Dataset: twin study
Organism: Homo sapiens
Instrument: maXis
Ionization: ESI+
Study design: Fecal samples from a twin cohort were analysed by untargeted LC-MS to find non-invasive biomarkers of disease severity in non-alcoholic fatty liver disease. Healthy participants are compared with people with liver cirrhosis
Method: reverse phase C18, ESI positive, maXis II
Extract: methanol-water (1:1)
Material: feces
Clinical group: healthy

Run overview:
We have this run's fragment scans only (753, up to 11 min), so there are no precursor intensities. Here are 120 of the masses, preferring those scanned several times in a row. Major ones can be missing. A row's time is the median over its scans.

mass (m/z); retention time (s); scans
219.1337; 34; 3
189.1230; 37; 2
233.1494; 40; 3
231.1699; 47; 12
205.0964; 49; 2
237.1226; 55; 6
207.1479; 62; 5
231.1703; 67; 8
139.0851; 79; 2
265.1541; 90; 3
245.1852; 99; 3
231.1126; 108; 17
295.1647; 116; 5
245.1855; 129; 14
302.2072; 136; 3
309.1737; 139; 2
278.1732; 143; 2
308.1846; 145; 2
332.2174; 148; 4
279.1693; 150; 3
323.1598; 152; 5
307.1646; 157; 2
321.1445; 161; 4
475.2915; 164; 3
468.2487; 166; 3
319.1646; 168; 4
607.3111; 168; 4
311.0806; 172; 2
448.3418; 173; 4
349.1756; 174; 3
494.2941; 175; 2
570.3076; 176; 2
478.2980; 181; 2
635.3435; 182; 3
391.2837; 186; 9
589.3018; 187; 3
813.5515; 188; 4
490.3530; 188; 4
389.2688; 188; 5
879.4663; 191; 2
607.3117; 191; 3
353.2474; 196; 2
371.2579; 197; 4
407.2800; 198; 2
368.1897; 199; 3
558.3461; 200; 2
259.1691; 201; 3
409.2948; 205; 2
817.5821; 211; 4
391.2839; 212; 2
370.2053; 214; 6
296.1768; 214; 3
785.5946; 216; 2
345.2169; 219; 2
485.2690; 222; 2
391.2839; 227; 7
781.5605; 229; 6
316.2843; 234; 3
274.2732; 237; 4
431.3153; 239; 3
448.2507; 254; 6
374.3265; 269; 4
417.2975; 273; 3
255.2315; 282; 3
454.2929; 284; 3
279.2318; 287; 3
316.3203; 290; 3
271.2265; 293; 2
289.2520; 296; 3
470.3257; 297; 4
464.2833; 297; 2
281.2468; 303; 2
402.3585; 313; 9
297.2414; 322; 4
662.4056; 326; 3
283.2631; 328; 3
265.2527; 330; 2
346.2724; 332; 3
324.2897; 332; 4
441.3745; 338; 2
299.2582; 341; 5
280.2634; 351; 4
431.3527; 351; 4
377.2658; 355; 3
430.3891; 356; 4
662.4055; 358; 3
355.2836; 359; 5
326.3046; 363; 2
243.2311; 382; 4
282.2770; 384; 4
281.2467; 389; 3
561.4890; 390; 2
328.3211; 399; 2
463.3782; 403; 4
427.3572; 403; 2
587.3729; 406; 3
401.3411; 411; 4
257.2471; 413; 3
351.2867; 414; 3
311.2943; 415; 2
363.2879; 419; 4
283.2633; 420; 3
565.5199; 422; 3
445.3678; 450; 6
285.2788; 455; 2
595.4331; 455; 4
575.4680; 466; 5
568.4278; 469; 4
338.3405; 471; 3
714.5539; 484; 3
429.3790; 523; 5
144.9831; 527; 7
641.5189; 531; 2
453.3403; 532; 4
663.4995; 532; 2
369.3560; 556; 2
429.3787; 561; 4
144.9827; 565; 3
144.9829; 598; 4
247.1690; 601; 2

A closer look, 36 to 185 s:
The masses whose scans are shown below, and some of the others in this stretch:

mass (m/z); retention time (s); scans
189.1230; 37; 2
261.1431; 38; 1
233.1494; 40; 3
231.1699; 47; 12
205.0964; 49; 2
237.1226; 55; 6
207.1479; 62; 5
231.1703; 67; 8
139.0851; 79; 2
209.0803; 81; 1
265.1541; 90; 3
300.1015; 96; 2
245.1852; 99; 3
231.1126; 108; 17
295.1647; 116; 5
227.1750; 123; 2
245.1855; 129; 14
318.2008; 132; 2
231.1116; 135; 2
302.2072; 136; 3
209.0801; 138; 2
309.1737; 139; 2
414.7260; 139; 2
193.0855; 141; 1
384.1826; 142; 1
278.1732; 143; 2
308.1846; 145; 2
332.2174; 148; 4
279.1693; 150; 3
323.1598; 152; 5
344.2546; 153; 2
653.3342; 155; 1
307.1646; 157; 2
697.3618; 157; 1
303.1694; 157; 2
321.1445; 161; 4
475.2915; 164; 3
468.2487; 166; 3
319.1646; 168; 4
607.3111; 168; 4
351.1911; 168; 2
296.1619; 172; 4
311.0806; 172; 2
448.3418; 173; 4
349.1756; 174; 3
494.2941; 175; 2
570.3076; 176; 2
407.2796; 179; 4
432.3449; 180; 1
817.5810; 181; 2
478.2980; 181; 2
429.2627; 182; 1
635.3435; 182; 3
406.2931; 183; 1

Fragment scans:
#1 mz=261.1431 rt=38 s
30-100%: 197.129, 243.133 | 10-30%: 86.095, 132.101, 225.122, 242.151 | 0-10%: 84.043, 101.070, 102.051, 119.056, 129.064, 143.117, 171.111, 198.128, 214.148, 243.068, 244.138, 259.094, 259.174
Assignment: [M+H]+ of C11H20N2O5; a weak lead is Glu-Leu, CC(C)CC(NC(=O)C(N)CCC(=O)O)C(=O)O or something close to it.
Candidates for C11H20N2O5 [M+H]+, with the chance of each:
  Glu-Leu, CC(C)CC(NC(=O)C(N)CCC(=O)O)C(=O)O: 0.18
  glutamylisoleucine, CCC(C)C(NC(=O)C(N)CCC(=O)O)C(=O)O: 0.14
  gamma-Glutamylleucine, CC(C)CC(NC(=O)CCC(N)C(=O)O)C(=O)O: 0.05
  none of these: 0.63
Annotated peaks:
  m/z 84.043 C4H6NO+
  m/z 86.095 C5H12N+
  m/z 132.101 C6H14NO2+
  m/z 143.117 C7H15N2O+
  m/z 197.129 C10H17N2O2+ (CH2O2 + H2O lost)
  m/z 225.122 C11H17N2O3+ (2 H2O lost)
  m/z 243.133 C11H19N2O4+ (H2O lost)

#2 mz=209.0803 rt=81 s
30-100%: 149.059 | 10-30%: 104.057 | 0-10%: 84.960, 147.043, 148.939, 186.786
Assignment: Composition C11H13O4+; not identified further.
Annotated peaks:
  m/z 147.043 C9H7O2+ (C2H6O2 lost)
  m/z 149.059 C9H9O2+ (C2H4O2 lost)

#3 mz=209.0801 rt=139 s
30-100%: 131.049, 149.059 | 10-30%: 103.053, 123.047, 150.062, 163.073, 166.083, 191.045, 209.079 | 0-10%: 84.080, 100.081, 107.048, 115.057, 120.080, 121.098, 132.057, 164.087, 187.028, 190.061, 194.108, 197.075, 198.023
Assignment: Ion formula probably C11H13O4+. The call may need more than this one scan.
Candidates, with the chance of each:
  5-(3,4-Dihydroxybenzyl)-4,5-dihydrofuran-2(3H)-one, O=C1CCC(Cc2ccc(O)c(O)c2)O1 as [M+H]+: 0.18
  4-Hydroxy-(3',4'-dihydroxyphenyl)-valeric acid, O=C(O)CCC(O)Cc1ccc(O)c(O)c1 as [M+H-H2O]+: 0.06
  none of these: 0.76
Annotated peaks:
  m/z 107.048 C7H7O+
  m/z 131.049 C9H7O+ (C2H6O3 lost)
  m/z 149.059 C9H9O2+ (C2H4O2 lost)
  m/z 209.079 C11H13O4+ (precursor)

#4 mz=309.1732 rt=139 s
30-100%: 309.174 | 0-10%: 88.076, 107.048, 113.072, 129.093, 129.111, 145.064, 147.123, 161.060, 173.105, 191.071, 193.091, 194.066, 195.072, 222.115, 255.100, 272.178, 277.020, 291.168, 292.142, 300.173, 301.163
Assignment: Fragments with one fitting formula: 147.123 C5H15N4O+, 88.076 C4H10NO+.

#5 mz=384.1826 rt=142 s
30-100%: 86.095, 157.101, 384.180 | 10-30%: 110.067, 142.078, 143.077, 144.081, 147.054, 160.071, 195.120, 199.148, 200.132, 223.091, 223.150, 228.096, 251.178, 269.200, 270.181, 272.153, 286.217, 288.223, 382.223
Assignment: Fragments with one fitting formula: 157.101 C12H13+, 144.081 C10H10N+, 86.095 C5H12N+. Possible markers: 86.095 (leucine or isoleucine immonium).

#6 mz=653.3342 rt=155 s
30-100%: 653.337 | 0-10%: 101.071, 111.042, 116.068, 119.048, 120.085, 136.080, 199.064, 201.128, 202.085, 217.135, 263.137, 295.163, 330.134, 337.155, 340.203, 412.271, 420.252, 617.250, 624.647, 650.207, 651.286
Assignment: Ion formula probably C28H54NaO15+. This ion alone may not settle the call.

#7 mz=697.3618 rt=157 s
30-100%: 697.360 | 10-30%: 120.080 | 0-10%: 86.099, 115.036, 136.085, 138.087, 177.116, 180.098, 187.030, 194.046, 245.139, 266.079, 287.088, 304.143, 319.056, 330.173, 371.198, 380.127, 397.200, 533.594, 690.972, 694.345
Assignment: C38H46FN8O4+ fits the precursor's mass; [M+H]+ of C38H45FN8O4. Structure not assigned.
Annotated peaks:
  m/z 120.080 C8H10N+
  m/z 138.087 C3H12N3O3+
  m/z 697.360 C38H46FN8O4+ (precursor)

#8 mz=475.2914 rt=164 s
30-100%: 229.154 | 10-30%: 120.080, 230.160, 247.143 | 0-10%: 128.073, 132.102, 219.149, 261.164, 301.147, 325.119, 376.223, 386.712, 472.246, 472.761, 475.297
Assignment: Likely formula C25H38N4O5 ([M+H]+, ion C25H39N4O5+).
Candidates for C25H38N4O5 [M+H]+, with the chance of each:
  CCC(C)C(NC(=O)C1CCCN1C(=O)C(Cc1ccccc1)NC(=O)C(N)C(C)C)C(=O)O (in silico): 0.12
  CC(C)CC(NC(=O)C1CCCN1C(=O)C(Cc1ccccc1)NC(=O)C(N)C(C)C)C(=O)O (in silico): 0.05
  none of these: 0.83
Annotated peaks:
  m/z 120.080 C8H10N+
  m/z 219.149 C13H19N2O+
  m/z 229.154 C11H21N2O3+
  m/z 247.143 C14H19N2O2+
  m/z 261.164 C20H21+

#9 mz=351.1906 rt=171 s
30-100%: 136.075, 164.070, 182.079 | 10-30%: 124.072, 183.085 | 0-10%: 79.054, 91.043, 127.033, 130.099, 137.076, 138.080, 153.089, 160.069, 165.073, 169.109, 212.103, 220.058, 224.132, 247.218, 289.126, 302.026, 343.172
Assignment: Ion formula probably C18H27N2O5+. This scan alone may not settle the call. Much of the strong signal is not assigned to this ion.

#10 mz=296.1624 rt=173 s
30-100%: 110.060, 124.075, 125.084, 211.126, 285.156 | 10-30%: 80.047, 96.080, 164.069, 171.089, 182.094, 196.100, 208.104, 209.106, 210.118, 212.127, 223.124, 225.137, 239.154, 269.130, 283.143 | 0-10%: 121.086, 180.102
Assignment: Fragments with one fitting formula: 121.086 C5H13O3+, 110.060 C6H8NO+, 96.080 C6H10N+.

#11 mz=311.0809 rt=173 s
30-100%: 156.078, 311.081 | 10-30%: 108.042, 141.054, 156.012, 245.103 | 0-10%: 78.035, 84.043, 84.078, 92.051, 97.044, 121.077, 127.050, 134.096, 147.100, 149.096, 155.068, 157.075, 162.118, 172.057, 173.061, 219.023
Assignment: Tentatively Sulfadimethoxine, COc1cc(NS(=O)(=O)c2ccc(N)cc2)nc(OC)n1 (C12H14N4O4S, [M+H]+).
Candidates for C12H14N4O4S [M+H]+, with the chance of each:
  Sulfadimethoxine, COc1cc(NS(=O)(=O)c2ccc(N)cc2)nc(OC)n1: 0.56
  Sulfadoxine, COc1ncnc(NS(=O)(=O)c2ccc(N)cc2)c1OC: 0.11
  sulphamoprine, COc1cc(OC)nc(NS(=O)(=O)c2ccc(N)cc2)n1: 0.07
  COc1cc(NS(=O)(=O)c2ccc(N)cc2)nc(CO)n1 (in silico): 0.03
  none of these: 0.23
Annotated peaks:
  m/z 127.050 C5H7N2O2+
  m/z 134.096 C9H12N+
  m/z 141.054 C7H9O3+
  m/z 149.096 C10H13O+
  m/z 155.068 C6H9N3O2+•
  m/z 156.012 C6H6NO2S+
  m/z 157.075 C10H9N2+
  m/z 245.103 C12H13N4O2+ (H2O2S lost)
  m/z 311.081 C12H15N4O4S+ (precursor)

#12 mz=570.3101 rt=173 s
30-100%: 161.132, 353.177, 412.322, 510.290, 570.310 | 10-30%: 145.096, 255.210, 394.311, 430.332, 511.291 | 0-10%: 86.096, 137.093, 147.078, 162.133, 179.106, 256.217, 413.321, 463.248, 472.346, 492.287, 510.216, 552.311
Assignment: Likely formula C29H47NO8S ([M+H]+, ion C29H48NO8S+).
Annotated peaks:
  m/z 86.096 C5H12N+
  m/z 161.132 C12H17+
  m/z 179.106 C11H15O2+
  m/z 255.210 C19H27+
  m/z 256.217 C19H28+•
  m/z 353.177 C19H29O4S+
  m/z 394.311 C24H44NOS+
  m/z 463.248 C26H39O5S+
  m/z 492.287 C28H44O5S+•
  m/z 570.310 C29H48NO8S+ (precursor)

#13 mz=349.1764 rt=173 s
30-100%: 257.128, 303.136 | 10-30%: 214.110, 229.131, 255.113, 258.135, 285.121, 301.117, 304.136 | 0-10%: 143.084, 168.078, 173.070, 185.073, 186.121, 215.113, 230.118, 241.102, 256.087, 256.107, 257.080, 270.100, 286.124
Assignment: Likely formula C18H24N2O5 ([M+H]+, ion C18H25N2O5+). This scan alone may not settle the call.
Annotated peaks:
  m/z 173.070 C10H9N2O+
  m/z 214.110 C13H14N2O+•
  m/z 230.118 C14H16NO2+
  m/z 255.113 C15H15N2O2+
  m/z 257.080 C15H13O4+
  m/z 257.128 C15H17N2O2+ (C3H8O3 lost)
  m/z 258.135 C15H18N2O2+•
  m/z 301.117 C16H17N2O4+

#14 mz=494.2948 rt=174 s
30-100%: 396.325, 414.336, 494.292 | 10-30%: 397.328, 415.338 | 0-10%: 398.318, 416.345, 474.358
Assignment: Likely formula C27H43NO5S ([M+H]+, ion C27H44NO5S+).
Annotated peaks:
  m/z 396.325 C27H42NO+ (H2O4S lost)
  m/z 414.336 C27H44NO2+ (SO3 lost)
  m/z 494.292 C27H44NO5S+ (precursor)

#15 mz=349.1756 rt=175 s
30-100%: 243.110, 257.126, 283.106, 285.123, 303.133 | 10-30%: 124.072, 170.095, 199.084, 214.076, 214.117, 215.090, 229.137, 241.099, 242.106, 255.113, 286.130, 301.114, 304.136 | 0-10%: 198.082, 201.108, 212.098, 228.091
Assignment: Ion formula probably C18H25N2O5+.
Annotated peaks:
  m/z 170.095 C12H12N+
  m/z 199.084 C9H13NO4+•
  m/z 214.076 C17H10+•
  m/z 215.090 C10H15O5+
  m/z 243.110 C11H17NO5+•
  m/z 255.113 C15H15N2O2+
  m/z 257.126 C12H19NO5+•
  m/z 283.106 C16H15N2O3+
  m/z 285.123 C16H17N2O3+
  m/z 286.130 C16H18N2O3+•
  m/z 303.133 C16H19N2O4+ (C2H6O lost)

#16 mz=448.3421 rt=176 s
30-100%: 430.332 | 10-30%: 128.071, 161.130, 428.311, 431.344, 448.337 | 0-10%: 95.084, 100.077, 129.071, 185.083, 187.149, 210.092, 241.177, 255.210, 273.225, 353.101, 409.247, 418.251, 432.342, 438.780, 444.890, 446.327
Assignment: Ion formula probably C27H46NO4+.
Annotated peaks:
  m/z 95.084 C7H11+
  m/z 128.071 C6H10NO2+
  m/z 255.210 C19H27+
  m/z 430.332 C27H44NO3+ (H2O lost)
  m/z 448.337 C27H46NO4+ (precursor)

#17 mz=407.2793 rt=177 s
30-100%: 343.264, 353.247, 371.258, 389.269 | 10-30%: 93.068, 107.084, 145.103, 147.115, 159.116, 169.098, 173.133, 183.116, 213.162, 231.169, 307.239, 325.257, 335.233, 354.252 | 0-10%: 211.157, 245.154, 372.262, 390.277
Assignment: Composition C24H39O5+; not identified further. Class: Steroids and steroid derivatives.
Annotated peaks:
  m/z 107.084 C8H11+
  m/z 159.116 C12H15+
  m/z 183.116 C14H15+
  m/z 213.162 C16H21+
  m/z 307.239 C23H31+
  m/z 343.264 C23H35O2+ (CH2O2 + H2O lost)
  m/z 353.247 C24H33O2+ (3 H2O lost)
  m/z 371.258 C24H35O3+ (2 H2O lost)
  m/z 389.269 C24H37O4+ (H2O lost)

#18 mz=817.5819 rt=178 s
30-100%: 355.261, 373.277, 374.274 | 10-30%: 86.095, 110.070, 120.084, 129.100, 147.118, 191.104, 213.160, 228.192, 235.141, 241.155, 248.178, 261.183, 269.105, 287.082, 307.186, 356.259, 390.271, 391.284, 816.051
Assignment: Fragments with one fitting formula: 110.070 C5H8N3+, 86.095 C5H12N+. Possible markers: 86.095 (leucine or isoleucine immonium).

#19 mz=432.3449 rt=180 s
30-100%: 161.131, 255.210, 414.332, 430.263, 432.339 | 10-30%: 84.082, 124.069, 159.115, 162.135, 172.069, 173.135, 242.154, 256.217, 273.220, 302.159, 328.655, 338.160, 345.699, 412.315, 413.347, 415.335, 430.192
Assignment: Composition C27H46NO3+; not identified further. This scan alone may not settle the call.

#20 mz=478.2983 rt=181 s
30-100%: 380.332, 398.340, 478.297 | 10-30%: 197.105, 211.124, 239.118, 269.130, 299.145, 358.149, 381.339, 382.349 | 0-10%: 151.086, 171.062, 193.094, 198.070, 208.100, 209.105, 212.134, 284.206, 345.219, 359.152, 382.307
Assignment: Ion formula probably C27H44NO4S+.
Annotated peaks:
  m/z 197.105 C10H15NO3+•
  m/z 208.100 C8H18NO3S+
  m/z 345.219 C25H29O+
  m/z 380.332 C27H42N+ (H2O4S lost)
  m/z 381.339 C27H43N+•
  m/z 398.340 C27H44NO+ (SO3 lost)
  m/z 478.297 C27H44NO4S+ (precursor)

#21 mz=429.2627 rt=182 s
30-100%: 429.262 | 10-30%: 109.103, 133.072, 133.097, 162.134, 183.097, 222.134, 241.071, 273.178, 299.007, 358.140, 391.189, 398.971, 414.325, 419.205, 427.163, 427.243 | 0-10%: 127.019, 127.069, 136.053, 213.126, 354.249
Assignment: Composition C24H38NaO5+; not identified further. This ion alone may not settle the call. Much of the strong signal is not assigned to this ion.

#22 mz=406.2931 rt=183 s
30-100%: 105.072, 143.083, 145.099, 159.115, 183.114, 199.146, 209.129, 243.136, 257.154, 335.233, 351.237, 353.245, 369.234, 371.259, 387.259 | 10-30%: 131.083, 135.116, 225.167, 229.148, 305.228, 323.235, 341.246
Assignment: Ion formula probably C24H40NO4+. This scan alone may not settle the call. Much of the strong signal is not assigned to this ion.

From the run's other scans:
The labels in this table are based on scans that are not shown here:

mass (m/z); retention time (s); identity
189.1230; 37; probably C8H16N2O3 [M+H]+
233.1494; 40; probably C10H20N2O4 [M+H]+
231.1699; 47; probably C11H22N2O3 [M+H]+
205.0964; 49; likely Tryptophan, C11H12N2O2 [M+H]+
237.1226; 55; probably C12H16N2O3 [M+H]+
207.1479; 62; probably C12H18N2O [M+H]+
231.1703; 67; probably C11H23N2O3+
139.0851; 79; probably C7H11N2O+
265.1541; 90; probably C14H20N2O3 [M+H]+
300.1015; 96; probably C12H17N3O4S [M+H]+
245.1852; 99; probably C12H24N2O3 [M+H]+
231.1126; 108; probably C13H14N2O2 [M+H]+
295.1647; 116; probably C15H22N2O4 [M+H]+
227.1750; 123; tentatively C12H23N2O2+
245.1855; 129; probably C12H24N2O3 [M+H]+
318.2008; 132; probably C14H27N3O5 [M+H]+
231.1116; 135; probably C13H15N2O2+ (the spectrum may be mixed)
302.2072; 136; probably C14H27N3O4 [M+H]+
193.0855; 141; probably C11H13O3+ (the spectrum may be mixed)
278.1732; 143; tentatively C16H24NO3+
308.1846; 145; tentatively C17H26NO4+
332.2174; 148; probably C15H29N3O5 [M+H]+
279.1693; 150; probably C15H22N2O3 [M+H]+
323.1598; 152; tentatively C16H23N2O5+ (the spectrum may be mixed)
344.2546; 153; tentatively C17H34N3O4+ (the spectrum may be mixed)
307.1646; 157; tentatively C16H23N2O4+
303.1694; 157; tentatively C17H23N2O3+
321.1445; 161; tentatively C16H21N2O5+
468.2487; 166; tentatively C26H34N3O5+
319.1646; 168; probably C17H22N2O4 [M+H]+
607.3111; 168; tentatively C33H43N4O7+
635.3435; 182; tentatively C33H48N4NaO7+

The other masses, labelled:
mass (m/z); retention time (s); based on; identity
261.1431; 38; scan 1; tentatively Glu-Leu or an isomer, C11H20N2O5 [M+H]+
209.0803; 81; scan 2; C11H13O4+
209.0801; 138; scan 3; tentatively C11H13O4+
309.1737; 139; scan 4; unlabelled
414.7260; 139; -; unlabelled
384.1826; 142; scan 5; unlabelled
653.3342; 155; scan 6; tentatively C28H54NaO15+
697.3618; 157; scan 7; probably C38H45FN8O4 [M+H]+
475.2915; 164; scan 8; probably C25H38N4O5 [M+H]+
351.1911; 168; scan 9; tentatively C18H27N2O5+ (the spectrum may be mixed)
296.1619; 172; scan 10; unlabelled
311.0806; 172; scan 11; tentatively Sulfadimethoxine, C12H14N4O4S [M+H]+, often an added standard
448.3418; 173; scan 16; tentatively C27H46NO4+
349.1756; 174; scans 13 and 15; probably C18H24N2O5 [M+H]+
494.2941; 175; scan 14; probably C27H43NO5S [M+H]+
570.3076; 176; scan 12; probably C29H47NO8S [M+H]+
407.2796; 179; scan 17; C24H39O5+
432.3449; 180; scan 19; probably C27H46NO3+
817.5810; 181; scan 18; unlabelled
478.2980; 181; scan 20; tentatively C27H44NO4S+
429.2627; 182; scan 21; probably C24H38NaO5+ (the spectrum may be mixed)
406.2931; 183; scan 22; tentatively C24H40NO4+ (the spectrum may be mixed)